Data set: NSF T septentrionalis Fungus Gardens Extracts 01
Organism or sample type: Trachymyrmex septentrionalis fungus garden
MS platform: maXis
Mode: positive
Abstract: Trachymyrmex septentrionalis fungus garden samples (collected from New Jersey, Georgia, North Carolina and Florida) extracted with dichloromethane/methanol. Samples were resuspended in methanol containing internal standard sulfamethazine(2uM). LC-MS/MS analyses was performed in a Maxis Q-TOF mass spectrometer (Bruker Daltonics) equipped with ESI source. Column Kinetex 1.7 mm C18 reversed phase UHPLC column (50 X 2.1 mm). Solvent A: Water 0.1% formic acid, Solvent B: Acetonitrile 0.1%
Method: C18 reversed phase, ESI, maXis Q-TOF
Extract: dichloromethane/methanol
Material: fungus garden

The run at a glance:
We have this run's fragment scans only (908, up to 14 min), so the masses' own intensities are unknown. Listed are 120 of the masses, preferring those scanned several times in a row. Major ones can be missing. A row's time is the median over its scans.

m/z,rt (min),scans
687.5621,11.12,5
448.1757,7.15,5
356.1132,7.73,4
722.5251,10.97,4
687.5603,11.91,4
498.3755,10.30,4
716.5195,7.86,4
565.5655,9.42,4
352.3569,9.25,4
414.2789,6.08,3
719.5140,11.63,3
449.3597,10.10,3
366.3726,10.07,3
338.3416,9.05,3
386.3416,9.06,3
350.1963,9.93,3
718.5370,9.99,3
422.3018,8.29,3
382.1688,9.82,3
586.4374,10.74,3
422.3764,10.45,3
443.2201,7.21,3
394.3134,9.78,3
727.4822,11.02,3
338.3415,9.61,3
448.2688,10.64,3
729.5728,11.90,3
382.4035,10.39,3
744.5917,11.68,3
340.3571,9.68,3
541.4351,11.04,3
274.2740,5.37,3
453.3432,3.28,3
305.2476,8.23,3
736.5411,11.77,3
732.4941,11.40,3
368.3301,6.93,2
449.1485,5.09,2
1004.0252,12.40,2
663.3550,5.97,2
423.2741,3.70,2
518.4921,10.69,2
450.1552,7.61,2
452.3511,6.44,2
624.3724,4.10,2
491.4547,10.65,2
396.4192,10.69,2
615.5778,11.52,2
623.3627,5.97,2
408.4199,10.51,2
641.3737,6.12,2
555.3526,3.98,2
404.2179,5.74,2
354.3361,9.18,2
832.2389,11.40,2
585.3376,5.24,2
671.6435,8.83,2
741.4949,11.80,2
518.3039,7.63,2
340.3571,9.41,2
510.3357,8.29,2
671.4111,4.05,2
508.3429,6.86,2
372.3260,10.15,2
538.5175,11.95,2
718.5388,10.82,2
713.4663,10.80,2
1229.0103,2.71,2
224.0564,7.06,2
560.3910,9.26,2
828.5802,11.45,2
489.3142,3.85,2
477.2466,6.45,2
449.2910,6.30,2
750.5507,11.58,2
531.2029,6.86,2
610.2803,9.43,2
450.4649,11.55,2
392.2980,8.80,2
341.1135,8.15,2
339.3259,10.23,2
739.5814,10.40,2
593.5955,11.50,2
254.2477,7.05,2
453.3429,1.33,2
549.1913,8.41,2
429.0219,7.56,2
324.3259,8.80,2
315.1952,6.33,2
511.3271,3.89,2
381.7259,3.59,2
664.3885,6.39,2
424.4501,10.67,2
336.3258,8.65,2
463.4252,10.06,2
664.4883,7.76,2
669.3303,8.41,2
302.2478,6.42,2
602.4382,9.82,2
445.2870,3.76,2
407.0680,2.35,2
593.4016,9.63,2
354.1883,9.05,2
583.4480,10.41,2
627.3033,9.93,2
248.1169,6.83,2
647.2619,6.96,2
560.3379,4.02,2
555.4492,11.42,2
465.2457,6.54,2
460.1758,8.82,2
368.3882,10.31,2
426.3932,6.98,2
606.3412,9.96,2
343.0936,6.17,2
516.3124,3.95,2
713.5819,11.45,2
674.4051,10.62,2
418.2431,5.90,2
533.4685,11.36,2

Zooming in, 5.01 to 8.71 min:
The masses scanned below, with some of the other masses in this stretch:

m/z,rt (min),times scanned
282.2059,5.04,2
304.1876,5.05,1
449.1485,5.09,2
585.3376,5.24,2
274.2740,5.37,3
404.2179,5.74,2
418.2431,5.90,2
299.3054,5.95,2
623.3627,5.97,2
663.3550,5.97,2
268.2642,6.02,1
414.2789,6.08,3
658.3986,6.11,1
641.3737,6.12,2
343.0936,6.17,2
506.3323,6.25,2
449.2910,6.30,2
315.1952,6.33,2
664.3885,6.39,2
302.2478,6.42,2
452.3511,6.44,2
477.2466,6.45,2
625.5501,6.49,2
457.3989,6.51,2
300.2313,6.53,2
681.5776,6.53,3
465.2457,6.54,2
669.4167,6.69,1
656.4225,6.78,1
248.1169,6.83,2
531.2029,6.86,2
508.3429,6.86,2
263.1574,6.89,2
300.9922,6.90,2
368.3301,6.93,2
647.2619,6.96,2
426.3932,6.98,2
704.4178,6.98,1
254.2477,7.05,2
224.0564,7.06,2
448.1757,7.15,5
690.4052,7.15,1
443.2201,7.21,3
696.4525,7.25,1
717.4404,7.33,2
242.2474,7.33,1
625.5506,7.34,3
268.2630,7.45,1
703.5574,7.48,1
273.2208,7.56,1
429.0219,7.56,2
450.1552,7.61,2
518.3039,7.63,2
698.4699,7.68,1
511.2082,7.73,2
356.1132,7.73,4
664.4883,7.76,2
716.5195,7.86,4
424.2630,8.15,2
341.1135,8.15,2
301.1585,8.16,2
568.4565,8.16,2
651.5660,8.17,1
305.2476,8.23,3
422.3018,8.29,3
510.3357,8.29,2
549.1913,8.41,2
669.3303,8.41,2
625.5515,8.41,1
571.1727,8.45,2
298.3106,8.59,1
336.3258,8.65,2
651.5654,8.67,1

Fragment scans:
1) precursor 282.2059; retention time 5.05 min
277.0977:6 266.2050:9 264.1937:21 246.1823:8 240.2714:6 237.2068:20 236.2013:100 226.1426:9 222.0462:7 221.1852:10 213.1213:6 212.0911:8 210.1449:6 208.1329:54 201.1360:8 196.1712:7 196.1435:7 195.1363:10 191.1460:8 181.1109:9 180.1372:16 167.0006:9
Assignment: C16H28NO3+; most likely C16H27NO3 as [M+H]+. No structure assigned.
Fragment ions: 180.1372 = C11H18NO+; 208.1329 = C12H18NO2+ (loss of C4H10O); 226.1426 = C12H20NO3+ (loss of C4H8); 236.2013 = C15H26NO+ (loss of CH2O2)

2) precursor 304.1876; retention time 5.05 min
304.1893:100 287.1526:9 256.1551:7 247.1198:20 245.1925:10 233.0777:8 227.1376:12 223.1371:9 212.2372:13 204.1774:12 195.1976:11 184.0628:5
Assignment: Comes out with scan 1, and the two masses fit one molecule, C16H27NO3, as [M+H]+ there and [M+Na]+ here. The ion is then C16H27NNaO3+.

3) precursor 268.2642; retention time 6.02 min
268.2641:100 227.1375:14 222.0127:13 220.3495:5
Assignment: Best ion formula, uncertain: C17H34NO+. May be an in-source fragment.

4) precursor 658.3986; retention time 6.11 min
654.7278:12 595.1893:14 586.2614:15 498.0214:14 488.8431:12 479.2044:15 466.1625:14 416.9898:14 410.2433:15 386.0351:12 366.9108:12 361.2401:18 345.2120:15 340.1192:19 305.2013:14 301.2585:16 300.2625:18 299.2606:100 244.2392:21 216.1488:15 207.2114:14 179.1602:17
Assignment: Best ion formula, uncertain: C30H60NO14+. A better scan would help confirm this.

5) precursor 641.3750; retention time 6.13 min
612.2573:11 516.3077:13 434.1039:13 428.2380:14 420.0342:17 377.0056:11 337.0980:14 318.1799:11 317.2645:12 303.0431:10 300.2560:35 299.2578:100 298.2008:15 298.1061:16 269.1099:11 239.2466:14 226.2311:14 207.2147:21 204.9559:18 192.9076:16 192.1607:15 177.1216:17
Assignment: Best ion formula, uncertain: C30H57O14+. A better scan would help confirm this. Some main peaks are unassigned, so the spectrum may be mixed.

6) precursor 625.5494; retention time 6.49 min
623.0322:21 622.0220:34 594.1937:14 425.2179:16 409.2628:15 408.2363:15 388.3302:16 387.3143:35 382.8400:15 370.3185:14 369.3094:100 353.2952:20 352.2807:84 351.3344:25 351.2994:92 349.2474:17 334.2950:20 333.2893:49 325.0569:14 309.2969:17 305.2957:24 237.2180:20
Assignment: Best ion formula, uncertain: C37H73N2O5+.

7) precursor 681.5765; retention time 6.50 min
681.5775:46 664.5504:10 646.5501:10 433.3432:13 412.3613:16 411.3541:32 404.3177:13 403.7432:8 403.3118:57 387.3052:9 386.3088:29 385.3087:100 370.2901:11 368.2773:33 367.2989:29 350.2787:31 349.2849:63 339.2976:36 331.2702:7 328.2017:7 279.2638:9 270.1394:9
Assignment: Best ion formula, uncertain: C40H77N2O6+. A better scan would help confirm this.

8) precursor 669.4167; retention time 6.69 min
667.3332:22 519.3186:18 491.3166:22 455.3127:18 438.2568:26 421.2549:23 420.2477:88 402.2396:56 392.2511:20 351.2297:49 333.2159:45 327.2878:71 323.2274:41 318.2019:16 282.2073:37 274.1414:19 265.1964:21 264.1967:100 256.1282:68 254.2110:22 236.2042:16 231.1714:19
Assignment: Best ion formula, uncertain: C34H62NaO11+. This ion alone may not settle the call.
Fragment ions: 231.1714 = C14H24NaO+; 327.2878 = C20H39O3+; 420.2477 = C22H37NaO6+•; 421.2549 = C22H38NaO6+; 491.3166 = C23H48NaO9+

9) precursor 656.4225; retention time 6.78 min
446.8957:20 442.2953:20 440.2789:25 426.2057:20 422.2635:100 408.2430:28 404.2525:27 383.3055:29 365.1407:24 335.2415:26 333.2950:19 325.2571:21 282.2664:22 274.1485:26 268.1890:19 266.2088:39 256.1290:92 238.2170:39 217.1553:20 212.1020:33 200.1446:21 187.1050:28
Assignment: Best ion formula, uncertain: C32H58N5O9+. A better scan would help confirm this.
Fragment ions: 212.1020 = C9H14N3O3+; 217.1553 = C10H21N2O3+; 238.2170 = C15H28NO+; 256.1290 = C11H18N3O4+; 266.2088 = C14H26N4O+•; 268.1890 = C13H24N4O2+•; 335.2415 = C17H35O6+; 383.3055 = C25H39N2O+; 404.2525 = C22H34N3O4+; 408.2430 = C16H34N5O7+; 422.2635 = C22H36N3O5+
Candidates for C32H57N5O9 [M+H]+, with the chance of each: Stephensiolide G, CCCCCCCCCCCC(=O)NC1C(=O)NC(CO)C(=O)NC(CO)C(=O)NC(C(C)C)C(=O)NC(C(C)C)C(=O)OC1C (24%); Globomycin, CCCCCCC1OC(=O)CN=C(O)C(C(C)O)N=C(O)C(CO)N=C(O)C(C(C)CC)N=C(O)C(CC(C)C)N(C)C(=O)C1C (6%); other (70%)

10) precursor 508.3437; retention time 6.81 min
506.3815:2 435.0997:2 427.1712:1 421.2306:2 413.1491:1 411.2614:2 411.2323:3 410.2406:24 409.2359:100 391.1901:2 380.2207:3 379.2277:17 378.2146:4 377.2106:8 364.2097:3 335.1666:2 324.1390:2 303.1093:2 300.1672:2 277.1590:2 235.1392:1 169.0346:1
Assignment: Candidate ion formulas, none certain: C32H46NO4+ 0.08.

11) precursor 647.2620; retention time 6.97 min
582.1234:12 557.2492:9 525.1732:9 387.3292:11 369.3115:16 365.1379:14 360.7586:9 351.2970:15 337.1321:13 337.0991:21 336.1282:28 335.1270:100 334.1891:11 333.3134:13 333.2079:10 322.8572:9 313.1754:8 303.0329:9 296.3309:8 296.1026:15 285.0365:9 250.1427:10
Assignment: Best ion formula, uncertain: C38H40NaO8+.
Fragment ions: 285.0365 = C13H10NaO6+; 334.1891 = C21H27NaO2+•; 335.1270 = C21H19O4+; 365.1379 = C22H21O5+

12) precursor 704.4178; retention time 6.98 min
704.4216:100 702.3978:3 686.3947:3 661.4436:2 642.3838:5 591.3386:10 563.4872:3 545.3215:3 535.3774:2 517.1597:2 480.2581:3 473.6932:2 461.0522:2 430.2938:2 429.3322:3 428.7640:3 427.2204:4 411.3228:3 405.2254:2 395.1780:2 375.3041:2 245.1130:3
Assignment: Best ion formula, uncertain: C34H59N5NaO9+. This ion alone may not settle the call.
Fragment ions: 245.1130 = C10H17N2O5+; 375.3041 = C28H39+; 704.4216 = precursor

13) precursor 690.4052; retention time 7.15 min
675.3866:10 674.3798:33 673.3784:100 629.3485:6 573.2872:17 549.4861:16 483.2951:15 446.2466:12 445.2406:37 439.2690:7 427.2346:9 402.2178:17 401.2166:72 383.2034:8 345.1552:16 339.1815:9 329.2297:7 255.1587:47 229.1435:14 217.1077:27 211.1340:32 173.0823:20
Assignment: C34H60NO13+; most likely C34H56O13 as [M+NH4]+. No structure assigned.
Fragment ions: 217.1077 = C10H17O5+; 229.1435 = C12H21O4+; 255.1587 = C14H23O4+; 339.1815 = C18H27O6+; 345.1552 = C16H25O8+; 401.2166 = C20H33O8+; 439.2690 = C24H39O7+; 445.2406 = C22H37O9+; 483.2951 = C26H43O8+; 673.3784 = C34H57O13+ (loss of NH3)

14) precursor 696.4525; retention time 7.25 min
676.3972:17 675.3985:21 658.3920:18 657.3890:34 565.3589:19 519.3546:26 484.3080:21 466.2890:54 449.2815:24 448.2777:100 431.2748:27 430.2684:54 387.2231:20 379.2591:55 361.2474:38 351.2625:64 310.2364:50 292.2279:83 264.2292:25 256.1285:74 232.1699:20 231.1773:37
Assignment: C35H62N5O9+; most likely C35H61N5O9 as [M+H]+. No structure assigned.
Fragment ions: 232.1699 = C15H22NO+; 256.1285 = C11H18N3O4+; 292.2279 = C18H30NO2+; 310.2364 = C18H32NO3+; 361.2474 = C21H33N2O3+; 379.2591 = C21H35N2O4+; 387.2231 = C17H31N4O6+; 430.2684 = C24H36N3O4+; 431.2748 = C21H39N2O7+; 565.3589 = C29H49N4O7+
Candidates for C35H61N5O9 [M+H]+, with the chance of each: Stephensiolide J, CCCCCCCCC=CCCCC(=O)NC1C(=O)NC(CO)C(=O)NC(CO)C(=O)NC(C(C)C)C(=O)NC(C(C)CC)C(=O)OC1C (15%); other (85%)

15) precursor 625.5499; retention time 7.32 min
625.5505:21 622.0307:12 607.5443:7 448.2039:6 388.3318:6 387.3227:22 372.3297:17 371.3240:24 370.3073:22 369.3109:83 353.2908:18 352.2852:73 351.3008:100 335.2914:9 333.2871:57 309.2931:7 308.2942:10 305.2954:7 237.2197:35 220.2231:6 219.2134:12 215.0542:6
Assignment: Tentatively CCCCCCCCCCCCCCCC(=O)OC(CCCCCCCCCCCCC)CC(=O)NC(CCCN)C(=O)O or a related isomer (C37H72N2O5, [M+H]+).
Fragment ions: 305.2954 = C20H37N2+; 308.2942 = C20H38NO+; 351.3008 = C21H39N2O2+; 352.2852 = C21H38NO3+; 369.3109 = C21H41N2O3+; 387.3227 = C21H43N2O4+; 625.5505 = precursor
Candidates for C37H72N2O5 [M+H]+, with the chance of each: CCCCCCCCCCCCCCCC(=O)OC(CCCCCCCCCCCCC)CC(=O)NC(CCCN)C(=O)O (14%); CCCCCCCCCCCCCCCC(=O)OC(CCCCCCCC)CCCCCCC(=O)NC(CCCN)C(=O)O (4%); other (82%)

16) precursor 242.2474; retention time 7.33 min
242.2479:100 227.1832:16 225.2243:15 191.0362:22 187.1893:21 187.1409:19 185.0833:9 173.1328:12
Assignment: Ion formula C15H32NO+; adduct and structure open. A better scan would help confirm this.

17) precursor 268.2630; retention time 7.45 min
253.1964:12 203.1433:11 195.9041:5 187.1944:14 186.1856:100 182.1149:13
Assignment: Best ion formula, uncertain: C17H34NO+.
Fragment ions: 186.1856 = C11H24NO+ (loss of C6H10)

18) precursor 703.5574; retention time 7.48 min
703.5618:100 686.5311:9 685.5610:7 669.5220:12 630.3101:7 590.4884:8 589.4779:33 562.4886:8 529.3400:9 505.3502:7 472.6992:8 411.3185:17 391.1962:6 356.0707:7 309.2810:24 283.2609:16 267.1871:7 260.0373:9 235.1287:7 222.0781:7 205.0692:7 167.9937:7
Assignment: Best ion formula, uncertain: C40H76N2NaO6+. This ion alone may not settle the call.

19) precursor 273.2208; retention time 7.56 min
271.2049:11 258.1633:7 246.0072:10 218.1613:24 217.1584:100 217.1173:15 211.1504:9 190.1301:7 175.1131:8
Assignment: Ion formula C19H29O+; adduct and structure open.
Fragment ions: 217.1584 = C15H21O+ (loss of C4H8)

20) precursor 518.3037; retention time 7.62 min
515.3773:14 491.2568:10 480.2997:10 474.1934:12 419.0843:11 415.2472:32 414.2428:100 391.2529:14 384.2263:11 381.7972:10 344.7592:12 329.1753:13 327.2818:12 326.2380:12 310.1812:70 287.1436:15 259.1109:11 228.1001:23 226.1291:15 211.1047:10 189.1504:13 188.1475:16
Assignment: Candidate ion formulas, none certain: C28H44N3O4S+ 0.21.

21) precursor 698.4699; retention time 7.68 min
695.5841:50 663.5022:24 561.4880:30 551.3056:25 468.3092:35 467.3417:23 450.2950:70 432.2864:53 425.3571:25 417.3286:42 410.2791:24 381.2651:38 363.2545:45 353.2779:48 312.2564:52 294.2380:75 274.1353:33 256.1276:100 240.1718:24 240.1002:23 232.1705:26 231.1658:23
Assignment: Tentatively the lipid PE 31:1 (C36H70NO8P, [M+Na]+). This ion alone may not settle the call.
Fragment ions: 232.1705 = C15H22NO+; 410.2791 = C21H42NNaO3P+; 450.2950 = C20H46NNaO6P+; 468.3092 = C22H47NO7P+

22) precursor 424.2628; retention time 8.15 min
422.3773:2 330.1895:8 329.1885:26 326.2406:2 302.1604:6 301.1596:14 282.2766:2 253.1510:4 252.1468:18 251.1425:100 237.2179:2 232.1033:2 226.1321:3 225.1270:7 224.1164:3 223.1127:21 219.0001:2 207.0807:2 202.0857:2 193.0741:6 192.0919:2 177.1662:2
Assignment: C30H34NO+; most likely C30H30O as [M+NH4]+. No structure assigned.
Fragment ions: 225.1270 = C16H17O+; 251.1425 = C18H19O+; 301.1596 = C22H21O+; 329.1885 = C24H25O+ (loss of C6H9N)
Candidates for C30H30O [M+NH4]+, with the chance of each: 2,4,6-tris(1-phenylethyl)phenol, CC(c1ccccc1)c1cc(C(C)c2ccccc2)c(O)c(C(C)c2ccccc2)c1 (29%); 2,3,6-tris(1-phenylethyl)phenol, CC(c1ccccc1)c1ccc(C(C)c2ccccc2)c(C(C)c2ccccc2)c1O (8%); 2,4,5-tris(1-phenylethyl)phenol, CC(c1ccccc1)c1cc(C(C)c2ccccc2)c(C(C)c2ccccc2)cc1O (7%); other (56%)

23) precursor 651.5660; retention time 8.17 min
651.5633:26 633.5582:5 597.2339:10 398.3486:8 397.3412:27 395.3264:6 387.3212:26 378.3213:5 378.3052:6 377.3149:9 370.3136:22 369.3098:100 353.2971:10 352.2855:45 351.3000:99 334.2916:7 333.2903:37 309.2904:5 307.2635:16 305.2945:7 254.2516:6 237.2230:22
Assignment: C39H75N2O5+; most likely C39H74N2O5 as [M+H]+. No structure assigned.
Fragment ions: 305.2945 = C20H37N2+; 307.2635 = C20H35O2+; 309.2904 = C19H37N2O+; 333.2903 = C21H37N2O+; 351.3000 = C21H39N2O2+; 352.2855 = C21H38NO3+; 369.3098 = C21H41N2O3+; 377.3149 = C23H41N2O2+; 378.3213 = C20H44NO5+; 387.3212 = C21H43N2O4+; 395.3264 = C23H43N2O3+; 397.3412 = C23H45N2O3+; 633.5582 = C39H73N2O4+ (loss of H2O); 651.5633 = precursor
Candidates for C39H74N2O5 [M+H]+, with the chance of each: CCCCCCCCC=CCCCCCCCC(=O)OC(CCCCCCCCCCCCC)CC(=O)NC(CCCN)C(=O)O (in silico) (8%); CCCCCCCCC=CCCCCCCCC(=O)OC(CCCCCCCC)CCCCCCC(=O)NC(CCCN)C(=O)O (7%); other (85%)

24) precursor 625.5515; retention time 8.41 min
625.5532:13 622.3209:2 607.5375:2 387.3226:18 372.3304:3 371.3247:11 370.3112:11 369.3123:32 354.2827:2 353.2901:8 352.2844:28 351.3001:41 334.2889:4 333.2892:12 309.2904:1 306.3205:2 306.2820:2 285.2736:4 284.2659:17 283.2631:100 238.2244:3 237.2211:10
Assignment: C37H73N2O5+; most likely C37H72N2O5 as [M+H]+. No structure assigned.
Fragment ions: 237.2211 = C16H29O+; 283.2631 = C18H35O2+; 333.2892 = C21H37N2O+; 351.3001 = C21H39N2O2+; 352.2844 = C21H38NO3+; 369.3123 = C21H41N2O3+; 371.3247 = C21H43N2O3+; 387.3226 = C21H43N2O4+; 625.5532 = precursor
Candidates for C37H72N2O5 [M+H]+, with the chance of each: CCCCCCCCCCCCCCCC(=O)OC(CCCCCCCCCCCCC)CC(=O)NC(CCCN)C(=O)O (14%); CCCCCCCCCCCCCCCC(=O)OC(CCCCCCCC)CCCCCCC(=O)NC(CCCN)C(=O)O (4%); other (82%)

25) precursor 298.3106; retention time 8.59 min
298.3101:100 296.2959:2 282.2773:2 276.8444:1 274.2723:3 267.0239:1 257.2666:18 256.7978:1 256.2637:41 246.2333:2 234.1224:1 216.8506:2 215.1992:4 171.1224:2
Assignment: Ion formula C19H40NO+; adduct and structure open.
Fragment ions: 256.2637 = C16H34NO+ (loss of C3H6); 298.3101 = precursor
Candidates for C19H39NO [M+H]+, with the chance of each: Hexadecanoic acid propylamide, CCCCCCCCCCCCCCCC(=O)NCCC (17%); Palmitoylisopropylamide, CCCCCCCCCCCCCCCC(=O)NC(C)C (7%); other (76%)

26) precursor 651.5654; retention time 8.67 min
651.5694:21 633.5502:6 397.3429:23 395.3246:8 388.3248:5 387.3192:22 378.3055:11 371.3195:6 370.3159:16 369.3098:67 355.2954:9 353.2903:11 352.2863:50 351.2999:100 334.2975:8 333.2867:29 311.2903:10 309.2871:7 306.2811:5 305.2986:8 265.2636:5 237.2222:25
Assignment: C39H75N2O5+; most likely C39H74N2O5 as [M+H]+. No structure assigned. Class: Carboxylic acids and derivatives.
Fragment ions: 237.2222 = C16H29O+; 265.2636 = C17H33N2+; 351.2999 = C21H39N2O2+; 352.2863 = C24H36N2+•; 355.2954 = C20H39N2O3+; 369.3098 = C21H41N2O3+; 395.3246 = C23H43N2O3+; 397.3429 = C23H45N2O3+; 651.5694 = precursor
Candidates for C39H74N2O5 [M+H]+, with the chance of each: CCCCCCCCC=CCCCCCCCC(=O)OC(CCCCCCCCCCCCC)CC(=O)NC(CCCN)C(=O)O (in silico) (8%); CCCCCCCCC=CCCCCCCCC(=O)OC(CCCCCCCC)CCCCCCC(=O)NC(CCCN)C(=O)O (7%); other (85%)

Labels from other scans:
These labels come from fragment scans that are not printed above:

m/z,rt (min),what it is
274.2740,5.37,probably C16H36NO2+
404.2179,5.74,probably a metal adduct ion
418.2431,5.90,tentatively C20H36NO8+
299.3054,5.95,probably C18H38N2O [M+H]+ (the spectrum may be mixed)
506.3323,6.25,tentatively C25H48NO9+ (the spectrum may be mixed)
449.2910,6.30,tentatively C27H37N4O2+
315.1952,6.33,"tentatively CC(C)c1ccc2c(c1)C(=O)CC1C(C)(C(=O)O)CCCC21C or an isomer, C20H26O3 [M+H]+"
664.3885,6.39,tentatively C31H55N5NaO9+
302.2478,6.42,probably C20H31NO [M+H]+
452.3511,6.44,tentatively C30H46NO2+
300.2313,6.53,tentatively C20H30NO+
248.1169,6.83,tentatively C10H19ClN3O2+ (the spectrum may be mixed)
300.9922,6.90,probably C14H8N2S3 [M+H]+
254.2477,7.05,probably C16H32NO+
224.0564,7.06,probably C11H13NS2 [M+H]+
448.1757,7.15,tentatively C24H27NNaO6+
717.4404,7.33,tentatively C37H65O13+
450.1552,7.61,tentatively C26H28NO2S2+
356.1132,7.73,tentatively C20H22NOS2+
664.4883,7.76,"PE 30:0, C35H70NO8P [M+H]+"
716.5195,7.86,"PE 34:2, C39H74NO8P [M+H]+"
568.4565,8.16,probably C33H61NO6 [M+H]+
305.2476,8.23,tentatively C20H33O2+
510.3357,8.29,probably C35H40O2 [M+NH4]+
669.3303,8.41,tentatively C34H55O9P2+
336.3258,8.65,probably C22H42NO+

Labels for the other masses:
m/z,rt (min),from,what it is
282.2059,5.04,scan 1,probably C16H27NO3 [M+H]+
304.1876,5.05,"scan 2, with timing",probably [M+Na]+ of the molecule that gives 282.2059 (C16H27NO3)
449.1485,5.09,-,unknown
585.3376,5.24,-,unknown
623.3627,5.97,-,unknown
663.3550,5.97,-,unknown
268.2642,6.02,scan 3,tentatively C17H34NO+
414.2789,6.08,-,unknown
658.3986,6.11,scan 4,tentatively C30H60NO14+
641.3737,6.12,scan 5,tentatively C30H57O14+ (the spectrum may be mixed)
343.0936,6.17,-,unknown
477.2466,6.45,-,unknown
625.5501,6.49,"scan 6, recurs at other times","tentatively C37H73N2O5+ (perhaps background, or a peak's tail)"
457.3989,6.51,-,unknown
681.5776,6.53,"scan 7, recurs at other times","tentatively C40H77N2O6+ (perhaps background, or a peak's tail)"
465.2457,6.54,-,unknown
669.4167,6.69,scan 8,tentatively C34H62NaO11+
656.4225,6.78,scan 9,tentatively C32H58N5O9+
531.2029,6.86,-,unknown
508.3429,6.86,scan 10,unknown
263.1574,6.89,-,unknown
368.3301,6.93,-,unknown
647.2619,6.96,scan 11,tentatively C38H40NaO8+
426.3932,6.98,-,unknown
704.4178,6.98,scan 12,tentatively C34H59N5NaO9+
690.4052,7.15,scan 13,probably C34H56O13 [M+NH4]+
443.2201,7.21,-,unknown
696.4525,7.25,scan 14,probably C35H61N5O9 [M+H]+
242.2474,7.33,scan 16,probably C15H32NO+
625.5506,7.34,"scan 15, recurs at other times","tentatively CCCCCCCCCCCCCCCC(=O)OC(CCCCCCCCCCCCC)CC(=O)NC(CCCN)C(=O)O or an isomer, C37H72N2O5 [M+H]+ (perhaps background, or a peak's tail)"
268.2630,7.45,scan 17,tentatively C17H34NO+
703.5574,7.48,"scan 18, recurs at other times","tentatively C40H76N2NaO6+ (perhaps background, or a peak's tail)"
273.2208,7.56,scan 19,C19H29O+
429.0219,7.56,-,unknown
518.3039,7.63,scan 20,unknown
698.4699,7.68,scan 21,"tentatively PE 31:1, C36H70NO8P [M+Na]+"
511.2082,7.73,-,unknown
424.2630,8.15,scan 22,probably C30H30O [M+NH4]+
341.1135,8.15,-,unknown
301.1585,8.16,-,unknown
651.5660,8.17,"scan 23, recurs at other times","probably C39H74N2O5 [M+H]+ (perhaps background, or a peak's tail)"
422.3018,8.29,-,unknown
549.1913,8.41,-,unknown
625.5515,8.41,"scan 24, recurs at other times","probably C37H72N2O5 [M+H]+ (perhaps background, or a peak's tail)"
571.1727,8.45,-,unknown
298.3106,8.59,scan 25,C19H40NO+
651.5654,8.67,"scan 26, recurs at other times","probably C39H74N2O5 [M+H]+ (perhaps background, or a peak's tail)"

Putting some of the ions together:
- At 5.04 min, 2 masses probably come from one molecule, C16H27NO3: 282.2059 [M+H]+ and 304.1876 [M+Na]+.